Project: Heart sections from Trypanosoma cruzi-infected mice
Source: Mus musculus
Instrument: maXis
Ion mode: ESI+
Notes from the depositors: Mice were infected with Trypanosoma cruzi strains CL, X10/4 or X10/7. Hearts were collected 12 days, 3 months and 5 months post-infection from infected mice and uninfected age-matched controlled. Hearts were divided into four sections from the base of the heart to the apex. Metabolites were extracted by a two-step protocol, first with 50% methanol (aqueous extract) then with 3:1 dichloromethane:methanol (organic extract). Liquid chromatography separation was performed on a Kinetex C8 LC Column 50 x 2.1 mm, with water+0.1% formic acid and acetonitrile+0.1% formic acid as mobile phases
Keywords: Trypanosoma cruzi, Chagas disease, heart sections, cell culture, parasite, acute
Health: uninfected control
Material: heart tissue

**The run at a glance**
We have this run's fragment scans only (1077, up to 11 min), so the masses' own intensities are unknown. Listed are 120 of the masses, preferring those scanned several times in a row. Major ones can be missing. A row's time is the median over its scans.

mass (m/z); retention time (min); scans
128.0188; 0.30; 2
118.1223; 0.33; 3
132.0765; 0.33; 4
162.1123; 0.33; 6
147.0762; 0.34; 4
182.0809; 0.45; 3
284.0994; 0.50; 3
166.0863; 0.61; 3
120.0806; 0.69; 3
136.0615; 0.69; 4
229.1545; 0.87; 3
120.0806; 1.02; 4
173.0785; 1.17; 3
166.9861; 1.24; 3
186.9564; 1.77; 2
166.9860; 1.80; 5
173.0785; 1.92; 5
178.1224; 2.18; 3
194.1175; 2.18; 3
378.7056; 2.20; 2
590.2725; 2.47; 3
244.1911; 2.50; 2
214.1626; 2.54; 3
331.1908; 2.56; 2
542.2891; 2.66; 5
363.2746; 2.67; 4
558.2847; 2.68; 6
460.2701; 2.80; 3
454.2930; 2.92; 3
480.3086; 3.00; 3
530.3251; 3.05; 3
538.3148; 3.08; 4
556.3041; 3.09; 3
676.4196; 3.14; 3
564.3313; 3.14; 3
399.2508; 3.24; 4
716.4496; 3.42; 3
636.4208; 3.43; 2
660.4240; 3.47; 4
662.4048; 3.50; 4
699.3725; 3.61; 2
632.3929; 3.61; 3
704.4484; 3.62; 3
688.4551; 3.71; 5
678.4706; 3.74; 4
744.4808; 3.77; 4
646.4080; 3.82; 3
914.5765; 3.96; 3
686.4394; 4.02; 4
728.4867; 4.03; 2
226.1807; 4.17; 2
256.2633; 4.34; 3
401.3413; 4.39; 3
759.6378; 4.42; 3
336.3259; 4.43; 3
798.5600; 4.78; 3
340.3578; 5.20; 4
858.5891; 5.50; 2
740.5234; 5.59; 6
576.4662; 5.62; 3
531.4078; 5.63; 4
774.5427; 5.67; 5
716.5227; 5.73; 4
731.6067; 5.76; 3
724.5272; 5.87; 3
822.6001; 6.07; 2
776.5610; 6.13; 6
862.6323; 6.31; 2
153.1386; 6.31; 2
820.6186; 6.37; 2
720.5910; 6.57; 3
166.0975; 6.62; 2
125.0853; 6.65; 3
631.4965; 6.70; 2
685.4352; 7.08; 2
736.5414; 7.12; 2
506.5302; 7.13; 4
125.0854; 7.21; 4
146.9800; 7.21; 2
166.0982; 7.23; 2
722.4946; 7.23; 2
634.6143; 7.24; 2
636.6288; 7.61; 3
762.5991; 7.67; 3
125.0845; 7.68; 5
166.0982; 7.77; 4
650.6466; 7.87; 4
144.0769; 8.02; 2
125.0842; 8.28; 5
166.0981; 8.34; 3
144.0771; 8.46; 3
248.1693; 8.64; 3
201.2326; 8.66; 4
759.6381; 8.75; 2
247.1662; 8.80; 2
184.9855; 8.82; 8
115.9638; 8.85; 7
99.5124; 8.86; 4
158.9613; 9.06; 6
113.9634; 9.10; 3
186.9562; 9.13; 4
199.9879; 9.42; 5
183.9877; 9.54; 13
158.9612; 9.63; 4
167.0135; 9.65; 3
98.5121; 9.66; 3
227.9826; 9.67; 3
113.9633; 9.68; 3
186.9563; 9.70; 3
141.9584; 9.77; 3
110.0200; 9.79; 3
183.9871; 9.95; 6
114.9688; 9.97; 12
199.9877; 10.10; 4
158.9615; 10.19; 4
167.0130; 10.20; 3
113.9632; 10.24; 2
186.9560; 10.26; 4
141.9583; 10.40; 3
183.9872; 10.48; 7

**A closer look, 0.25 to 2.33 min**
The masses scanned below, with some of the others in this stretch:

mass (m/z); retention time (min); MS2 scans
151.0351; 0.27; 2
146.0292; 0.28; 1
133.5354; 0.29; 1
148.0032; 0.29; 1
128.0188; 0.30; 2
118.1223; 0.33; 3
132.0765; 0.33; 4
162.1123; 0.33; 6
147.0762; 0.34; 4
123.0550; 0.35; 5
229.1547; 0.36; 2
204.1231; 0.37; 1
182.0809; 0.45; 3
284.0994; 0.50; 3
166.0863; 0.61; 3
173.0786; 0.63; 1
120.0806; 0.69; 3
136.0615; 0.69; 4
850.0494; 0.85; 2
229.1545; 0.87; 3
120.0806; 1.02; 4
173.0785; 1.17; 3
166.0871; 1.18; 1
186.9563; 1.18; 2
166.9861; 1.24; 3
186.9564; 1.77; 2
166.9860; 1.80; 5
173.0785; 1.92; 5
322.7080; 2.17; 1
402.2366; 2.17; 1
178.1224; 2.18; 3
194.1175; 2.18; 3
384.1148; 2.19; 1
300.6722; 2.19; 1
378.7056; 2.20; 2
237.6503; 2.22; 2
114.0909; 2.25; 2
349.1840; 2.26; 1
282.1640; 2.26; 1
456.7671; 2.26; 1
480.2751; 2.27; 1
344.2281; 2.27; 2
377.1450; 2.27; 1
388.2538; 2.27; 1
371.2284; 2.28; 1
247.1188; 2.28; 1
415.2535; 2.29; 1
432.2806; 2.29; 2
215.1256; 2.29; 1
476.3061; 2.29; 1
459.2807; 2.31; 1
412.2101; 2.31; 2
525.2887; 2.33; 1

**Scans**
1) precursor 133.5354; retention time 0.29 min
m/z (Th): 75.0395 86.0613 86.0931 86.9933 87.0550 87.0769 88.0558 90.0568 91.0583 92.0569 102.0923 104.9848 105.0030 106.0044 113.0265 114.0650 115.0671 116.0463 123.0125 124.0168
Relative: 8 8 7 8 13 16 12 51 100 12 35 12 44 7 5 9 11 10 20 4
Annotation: No confident match or formula.

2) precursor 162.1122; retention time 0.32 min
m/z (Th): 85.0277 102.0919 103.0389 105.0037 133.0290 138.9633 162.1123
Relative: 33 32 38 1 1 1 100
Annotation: Composition C7H16NO3+; not identified further. (p = 1.00).
Annotated peaks: 162.1123 = C7H16NO3+ (precursor) | 103.0389 = C4H7O3+ | 102.0919 = C5H12NO+ | 85.0277 = C4H5O2+

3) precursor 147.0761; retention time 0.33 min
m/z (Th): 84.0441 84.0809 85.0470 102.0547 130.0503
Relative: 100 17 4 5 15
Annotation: [M+H]+ of Glutamine (C5H10N2O3); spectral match. N=C(O)CCC(N)C(=O)O. Class: Organic acids and derivatives / Carboxylic acids and derivatives.
Annotated peaks: 130.0503 = C5H8NO3+ | 102.0547 = C4H8NO2+ | 84.0441 = C4H6NO+

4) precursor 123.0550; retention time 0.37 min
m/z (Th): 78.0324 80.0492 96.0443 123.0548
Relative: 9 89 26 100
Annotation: C6H6N2O, seen as [M+H]+; assigned to Nicotinamide, NC(=O)c1cccnc1. (p = 0.90). Likely class: Pyridines and derivatives.
Annotated peaks: 123.0548 = C6H7N2O+ (precursor) | 96.0443 = C5H6NO+ | 80.0492 = C5H6N+ | 78.0324 = C5H4N+
Ranked candidates for C6H6N2O [M+H]+: Nicotinamide, NC(=O)c1cccnc1 0.90 | something else 0.10

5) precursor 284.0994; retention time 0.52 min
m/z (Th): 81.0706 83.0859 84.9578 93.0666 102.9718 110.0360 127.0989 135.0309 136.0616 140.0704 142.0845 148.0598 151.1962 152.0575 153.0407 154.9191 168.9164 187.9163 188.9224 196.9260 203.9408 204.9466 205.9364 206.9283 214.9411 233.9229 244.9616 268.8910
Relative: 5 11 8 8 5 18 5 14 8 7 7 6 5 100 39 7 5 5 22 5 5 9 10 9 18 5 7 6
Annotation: C10H14N5O5+; most likely C10H13N5O5 as [M+H]+. No structure assigned. (p = 0.96). Likely class: Purine nucleosides.
Annotated peaks: 153.0407 = C5H5N4O2+ | 140.0704 = C7H10NO2+ | 135.0309 = C5H3N4O+ | 93.0666 = C2H9N2O2+ | 83.0859 = C6H11+ | 81.0706 = C6H9+
Ranked candidates for C10H13N5O5 [M+H]+: Guanosine, Nc1nc2c(ncn2C2OC(CO)C(O)C2O)c(=O)[nH]1 0.26 | something else 0.74

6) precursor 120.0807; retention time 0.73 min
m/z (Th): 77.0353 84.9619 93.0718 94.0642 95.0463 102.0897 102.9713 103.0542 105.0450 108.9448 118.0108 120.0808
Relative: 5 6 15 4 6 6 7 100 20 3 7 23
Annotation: Composition C8H10N+; not identified further. (p = 0.99).
Annotated peaks: 120.0808 = C8H10N+ (precursor) | 103.0542 = C8H7+

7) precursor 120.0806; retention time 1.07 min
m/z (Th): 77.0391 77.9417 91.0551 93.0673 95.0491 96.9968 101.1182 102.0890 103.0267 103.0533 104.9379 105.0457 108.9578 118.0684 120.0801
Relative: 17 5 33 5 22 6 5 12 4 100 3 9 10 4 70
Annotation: Composition C8H10N+; not identified further. (p = 1.00).
Annotated peaks: 120.0801 = C8H10N+ (precursor) | 103.0533 = C8H7+ | 91.0551 = C7H7+ | 77.0391 = C6H5+

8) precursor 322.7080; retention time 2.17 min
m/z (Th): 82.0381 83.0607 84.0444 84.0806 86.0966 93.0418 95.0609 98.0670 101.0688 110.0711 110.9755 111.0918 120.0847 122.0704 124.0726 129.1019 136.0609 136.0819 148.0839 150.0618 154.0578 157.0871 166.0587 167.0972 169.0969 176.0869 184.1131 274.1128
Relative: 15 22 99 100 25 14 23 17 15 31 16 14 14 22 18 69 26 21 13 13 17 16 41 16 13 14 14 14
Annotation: Fragments with one fitting formula: 111.0918 C6H11N2+, 95.0609 C5H7N2+, 86.0966 C5H12N+, 84.0806 C5H10N+, 83.0607 C4H7N2+, 82.0381 C3H4N3+. Often a marker: 86.0966 (leucine or isoleucine immonium), 84.0806 (lysine or pipecolate immonium); isomers are possible.

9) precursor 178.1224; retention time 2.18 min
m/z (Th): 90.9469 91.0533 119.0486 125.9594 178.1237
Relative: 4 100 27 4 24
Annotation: Composition C11H16NO+; not identified further. (p = 0.99).
Annotated peaks: 178.1237 = C11H16NO+ (precursor) | 119.0486 = C8H7O+ | 91.0533 = C7H7+
Ranked candidates for C11H16NO [M]+: (2-formylphenyl)methyl-trimethylazanium, C[N+](C)(C)Cc1ccccc1C=O 0.38 | (4-formylphenyl)methyl-trimethylazanium, C[N+](C)(C)Cc1ccc(C=O)cc1 0.25 | trimethyl-(2-oxo-1-phenylethyl)azanium, C[N+](C)(C)C(C=O)c1ccccc1 0.05 | trimethyl(phenacyl)azanium, C[N+](C)(C)CC(=O)c1ccccc1 0.05 | something else 0.27

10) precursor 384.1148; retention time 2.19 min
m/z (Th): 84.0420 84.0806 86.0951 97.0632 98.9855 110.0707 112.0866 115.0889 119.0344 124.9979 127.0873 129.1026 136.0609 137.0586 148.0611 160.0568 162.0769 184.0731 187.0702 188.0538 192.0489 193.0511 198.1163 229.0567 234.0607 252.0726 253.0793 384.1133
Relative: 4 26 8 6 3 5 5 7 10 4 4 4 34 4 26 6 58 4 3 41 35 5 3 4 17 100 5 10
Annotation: Level 3: C14H17N5O8 | [M+H]+ | S-N6-succinyladenosine or isomer | O=C(O)CC(Nc1ncnc2c1ncn2C1OC(CO)C(O)C1O)C(=O)O.
Annotated peaks: 384.1133 = C14H18N5O8+ (precursor) | 252.0726 = C9H10N5O4+ | 192.0489 = C6H10NO6+ | 188.0538 = C7H10NO5+

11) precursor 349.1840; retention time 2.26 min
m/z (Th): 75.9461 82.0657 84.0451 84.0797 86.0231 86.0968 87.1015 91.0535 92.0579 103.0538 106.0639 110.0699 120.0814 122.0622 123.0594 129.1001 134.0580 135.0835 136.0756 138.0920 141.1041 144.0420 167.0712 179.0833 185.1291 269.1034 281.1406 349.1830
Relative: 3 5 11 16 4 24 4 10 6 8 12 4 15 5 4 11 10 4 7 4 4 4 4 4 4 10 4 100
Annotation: Fragments with one fitting formula: 86.0968 C5H12N+, 86.0231 C3H4NO2+, 84.0797 C5H10N+, 84.0451 C4H6NO+, 82.0657 C5H8N+. Often a marker: 86.0968 (leucine or isoleucine immonium), 84.0797 (lysine or pipecolate immonium), 84.0451 (glutamate or glutamine fragment); isomers are possible.

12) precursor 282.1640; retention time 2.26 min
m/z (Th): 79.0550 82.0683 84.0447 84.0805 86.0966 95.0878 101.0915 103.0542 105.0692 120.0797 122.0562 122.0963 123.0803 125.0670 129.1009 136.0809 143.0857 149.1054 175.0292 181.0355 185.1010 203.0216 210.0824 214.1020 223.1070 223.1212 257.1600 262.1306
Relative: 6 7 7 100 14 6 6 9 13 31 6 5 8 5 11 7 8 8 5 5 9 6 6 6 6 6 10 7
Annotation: Fragments with one fitting formula: 86.0966 C5H12N+, 84.0805 C5H10N+, 84.0447 C4H6NO+, 79.0550 C6H7+. Often a marker: 84.0805 (lysine or pipecolate immonium); isomers are possible. Candidate ion formulas, none certain: C14H24N3OS+, score 0.20.

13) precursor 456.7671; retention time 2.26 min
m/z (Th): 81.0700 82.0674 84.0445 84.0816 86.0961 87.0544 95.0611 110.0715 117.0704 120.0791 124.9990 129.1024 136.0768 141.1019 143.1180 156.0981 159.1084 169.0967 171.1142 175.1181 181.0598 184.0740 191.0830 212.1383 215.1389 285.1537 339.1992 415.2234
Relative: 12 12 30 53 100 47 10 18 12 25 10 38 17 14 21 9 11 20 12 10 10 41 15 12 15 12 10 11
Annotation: Fragments with one fitting formula: 95.0611 C5H7N2+, 87.0544 C3H7N2O+, 86.0961 C5H12N+, 84.0816 C5H10N+, 84.0445 C4H6NO+, 81.0700 C6H9+. Often a marker: 84.0816 (lysine or pipecolate immonium), 84.0445 (glutamate or glutamine fragment); isomers are possible.

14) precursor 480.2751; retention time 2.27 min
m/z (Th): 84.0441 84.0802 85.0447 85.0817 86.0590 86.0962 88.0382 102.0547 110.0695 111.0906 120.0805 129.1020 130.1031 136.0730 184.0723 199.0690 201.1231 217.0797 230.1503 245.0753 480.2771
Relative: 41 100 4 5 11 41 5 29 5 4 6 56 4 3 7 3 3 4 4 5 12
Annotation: Fragments with one fitting formula: 102.0547 C4H8NO2+, 88.0382 C3H6NO2+, 86.0962 C5H12N+, 86.0590 C4H8NO+, 84.0802 C5H10N+. Often a marker: 84.0802 (lysine or pipecolate immonium); isomers are possible.

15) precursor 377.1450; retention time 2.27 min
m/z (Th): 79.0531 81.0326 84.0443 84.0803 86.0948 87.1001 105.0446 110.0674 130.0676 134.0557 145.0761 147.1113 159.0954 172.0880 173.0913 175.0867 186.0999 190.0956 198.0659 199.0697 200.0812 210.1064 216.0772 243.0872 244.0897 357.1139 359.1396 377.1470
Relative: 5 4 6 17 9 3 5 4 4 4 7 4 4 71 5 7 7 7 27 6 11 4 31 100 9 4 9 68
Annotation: [M+H]+ of C17H20N4O6. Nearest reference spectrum Riboflavin, Cc1cc2nc3c(=O)[nH]c(=O)nc-3n(CC(O)C(O)C(O)CO)c2cc1C; the fit is partial, so an isomer is as likely.
Annotated peaks: 377.1470 = C17H21N4O6+ (precursor) | 216.0772 = C11H10N3O2+ | 200.0812 = C11H10N3O+ | 198.0659 = C11H8N3O+ | 190.0956 = C10H12N3O+ | 145.0761 = C9H9N2+ | 81.0326 = C5H5O+

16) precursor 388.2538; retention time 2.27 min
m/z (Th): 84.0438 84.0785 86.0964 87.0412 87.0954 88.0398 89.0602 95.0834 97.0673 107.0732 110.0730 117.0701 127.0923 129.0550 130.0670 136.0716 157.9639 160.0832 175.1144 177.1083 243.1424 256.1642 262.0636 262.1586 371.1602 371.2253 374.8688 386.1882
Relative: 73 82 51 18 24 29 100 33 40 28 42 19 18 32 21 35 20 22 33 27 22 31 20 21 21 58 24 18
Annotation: Neutral losses: NH3 to 371.2253. Fragments with one fitting formula: 117.0701 C9H9+, 89.0602 C4H9O2+, 88.0398 C3H6NO2+, 86.0964 C5H12N+. Often a marker: 89.0602 (polyethylene glycol unit), 86.0964 (leucine or isoleucine immonium); isomers are possible.

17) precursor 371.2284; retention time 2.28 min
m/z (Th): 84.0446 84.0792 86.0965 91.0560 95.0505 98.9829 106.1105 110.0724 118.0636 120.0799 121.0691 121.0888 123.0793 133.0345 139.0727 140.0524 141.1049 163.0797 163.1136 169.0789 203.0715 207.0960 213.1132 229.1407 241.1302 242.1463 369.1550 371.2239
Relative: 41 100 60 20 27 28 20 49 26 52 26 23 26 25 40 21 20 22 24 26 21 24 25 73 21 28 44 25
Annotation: Ion formula probably C17H31N4O5+. The call may need more than this one scan. (p = 0.64).
Annotated peaks: 371.2239 = C17H31N4O5+ (precursor) | 241.1302 = C10H17N4O3+ | 213.1132 = C11H17O4+ | 207.0960 = C7H15N2O5+ | 203.0715 = C12H11O3+ | 139.0727 = C3H11N2O4+ | 123.0793 = C8H11O+ | 120.0799 = C8H10N+ | 118.0636 = C8H8N+ | 95.0505 = C6H7O+ | 86.0965 = C5H12N+ | 84.0792 = C5H10N+ | 84.0446 = C4H6NO+

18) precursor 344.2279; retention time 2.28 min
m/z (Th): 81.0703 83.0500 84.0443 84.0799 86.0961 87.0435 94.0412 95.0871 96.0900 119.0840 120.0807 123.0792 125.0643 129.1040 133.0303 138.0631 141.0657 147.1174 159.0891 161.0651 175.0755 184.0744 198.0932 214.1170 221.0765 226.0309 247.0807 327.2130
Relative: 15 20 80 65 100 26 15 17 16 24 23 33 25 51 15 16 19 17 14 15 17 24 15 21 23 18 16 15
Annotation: Fragments with one fitting formula: 87.0435 C4H7O2+, 86.0961 C5H12N+, 84.0799 C5H10N+, 81.0703 C6H9+. Often a marker: 84.0799 (lysine or pipecolate immonium); isomers are possible.

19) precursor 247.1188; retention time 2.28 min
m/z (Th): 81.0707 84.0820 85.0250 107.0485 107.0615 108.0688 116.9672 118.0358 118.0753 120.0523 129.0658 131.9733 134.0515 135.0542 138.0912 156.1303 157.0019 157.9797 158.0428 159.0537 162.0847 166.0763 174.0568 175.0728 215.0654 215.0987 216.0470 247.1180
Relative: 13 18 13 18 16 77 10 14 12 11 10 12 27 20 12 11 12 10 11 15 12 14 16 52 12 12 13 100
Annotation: Neutral losses: C5H7NO3 to 118.0753. Fragments with one fitting formula: 84.0820 C5H10N+, 81.0707 C6H9+. Often a marker: 84.0820 (lysine or pipecolate immonium); isomers are possible.

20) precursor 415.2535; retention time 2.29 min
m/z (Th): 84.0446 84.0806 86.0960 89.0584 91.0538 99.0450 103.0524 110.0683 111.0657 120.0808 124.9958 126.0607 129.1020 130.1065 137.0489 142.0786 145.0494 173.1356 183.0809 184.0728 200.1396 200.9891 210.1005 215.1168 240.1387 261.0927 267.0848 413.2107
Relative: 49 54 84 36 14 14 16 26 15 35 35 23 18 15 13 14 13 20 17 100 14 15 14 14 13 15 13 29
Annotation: Fragments with one fitting formula: 120.0808 C8H10N+, 89.0584 C4H9O2+, 86.0960 C5H12N+, 84.0806 C5H10N+, 84.0446 C4H6NO+. Often a marker: 120.0808 (phenylalanine immonium), 89.0584 (polyethylene glycol unit), 84.0806 (lysine or pipecolate immonium); isomers are possible.

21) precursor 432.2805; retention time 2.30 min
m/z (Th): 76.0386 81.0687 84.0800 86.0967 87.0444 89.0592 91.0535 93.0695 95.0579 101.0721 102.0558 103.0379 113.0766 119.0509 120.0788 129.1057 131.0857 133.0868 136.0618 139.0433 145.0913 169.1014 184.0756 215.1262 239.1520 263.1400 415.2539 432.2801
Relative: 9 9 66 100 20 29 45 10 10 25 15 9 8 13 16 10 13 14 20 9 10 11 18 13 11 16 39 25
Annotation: Ion formula probably C18H42NO10+. The call may need more than this one scan. (p = 0.63).
Annotated peaks: 432.2801 = C18H42NO10+ (precursor) | 415.2539 = C18H39O10+ | 215.1262 = C11H19O4+ | 169.1014 = C13H13+ | 133.0868 = C6H13O3+ | 131.0857 = C10H11+ | 103.0379 = C4H7O3+ | 93.0695 = C7H9+ | 91.0535 = C7H7+ | 89.0592 = C4H9O2+ | 87.0444 = C4H7O2+ | 81.0687 = C6H9+

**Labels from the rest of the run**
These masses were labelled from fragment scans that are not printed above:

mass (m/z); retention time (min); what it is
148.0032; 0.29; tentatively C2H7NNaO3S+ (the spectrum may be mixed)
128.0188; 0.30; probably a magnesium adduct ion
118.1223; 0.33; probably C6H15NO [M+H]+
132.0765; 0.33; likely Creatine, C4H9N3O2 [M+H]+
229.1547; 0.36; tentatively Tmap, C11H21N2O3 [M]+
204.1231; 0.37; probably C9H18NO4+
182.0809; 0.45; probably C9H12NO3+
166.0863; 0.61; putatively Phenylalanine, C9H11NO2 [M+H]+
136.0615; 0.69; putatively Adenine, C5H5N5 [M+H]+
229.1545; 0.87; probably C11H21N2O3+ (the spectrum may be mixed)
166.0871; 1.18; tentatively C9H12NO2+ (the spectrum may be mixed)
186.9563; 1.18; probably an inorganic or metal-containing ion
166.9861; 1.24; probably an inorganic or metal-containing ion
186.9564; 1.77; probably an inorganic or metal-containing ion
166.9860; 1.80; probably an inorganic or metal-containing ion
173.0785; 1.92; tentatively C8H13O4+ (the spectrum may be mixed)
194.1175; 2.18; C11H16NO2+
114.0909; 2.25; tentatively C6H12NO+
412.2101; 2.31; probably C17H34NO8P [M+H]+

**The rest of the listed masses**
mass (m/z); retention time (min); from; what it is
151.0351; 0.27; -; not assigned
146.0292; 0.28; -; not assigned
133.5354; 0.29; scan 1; not assigned
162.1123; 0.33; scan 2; C7H16NO3+
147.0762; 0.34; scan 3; putatively Glutamine, C5H10N2O3 [M+H]+
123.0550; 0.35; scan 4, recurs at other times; Nicotinamide, C6H6N2O [M+H]+ (perhaps background, or a peak's tail)
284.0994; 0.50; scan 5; probably C10H13N5O5 [M+H]+
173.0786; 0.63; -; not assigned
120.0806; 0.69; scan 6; C8H10N+
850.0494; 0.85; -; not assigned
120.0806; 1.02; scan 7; C8H10N+
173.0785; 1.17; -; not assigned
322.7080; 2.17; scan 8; not assigned
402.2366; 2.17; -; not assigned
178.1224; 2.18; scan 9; C11H16NO+
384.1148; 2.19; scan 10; tentatively S-N6-succinyladenosine or an isomer, C14H17N5O8 [M+H]+
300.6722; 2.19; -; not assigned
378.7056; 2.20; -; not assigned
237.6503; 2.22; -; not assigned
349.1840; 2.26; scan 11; not assigned
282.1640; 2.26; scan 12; not assigned
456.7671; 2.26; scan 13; not assigned
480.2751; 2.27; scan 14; not assigned
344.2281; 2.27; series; likely a PEG-type polymer or detergent, in a series 44.026 Da apart in neutral mass
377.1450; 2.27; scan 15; tentatively Riboflavin or an isomer, C17H20N4O6 [M+H]+
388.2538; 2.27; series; likely a PEG-type polymer or detergent, in a series 44.026 Da apart in neutral mass
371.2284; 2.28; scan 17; tentatively C17H31N4O5+
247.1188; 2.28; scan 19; not assigned
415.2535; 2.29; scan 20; not assigned
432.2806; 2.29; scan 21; tentatively C18H42NO10+, in a PEG-type series, so probably a contaminant
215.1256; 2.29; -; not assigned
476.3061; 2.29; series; likely a PEG-type polymer or detergent, in a series 44.026 Da apart in neutral mass
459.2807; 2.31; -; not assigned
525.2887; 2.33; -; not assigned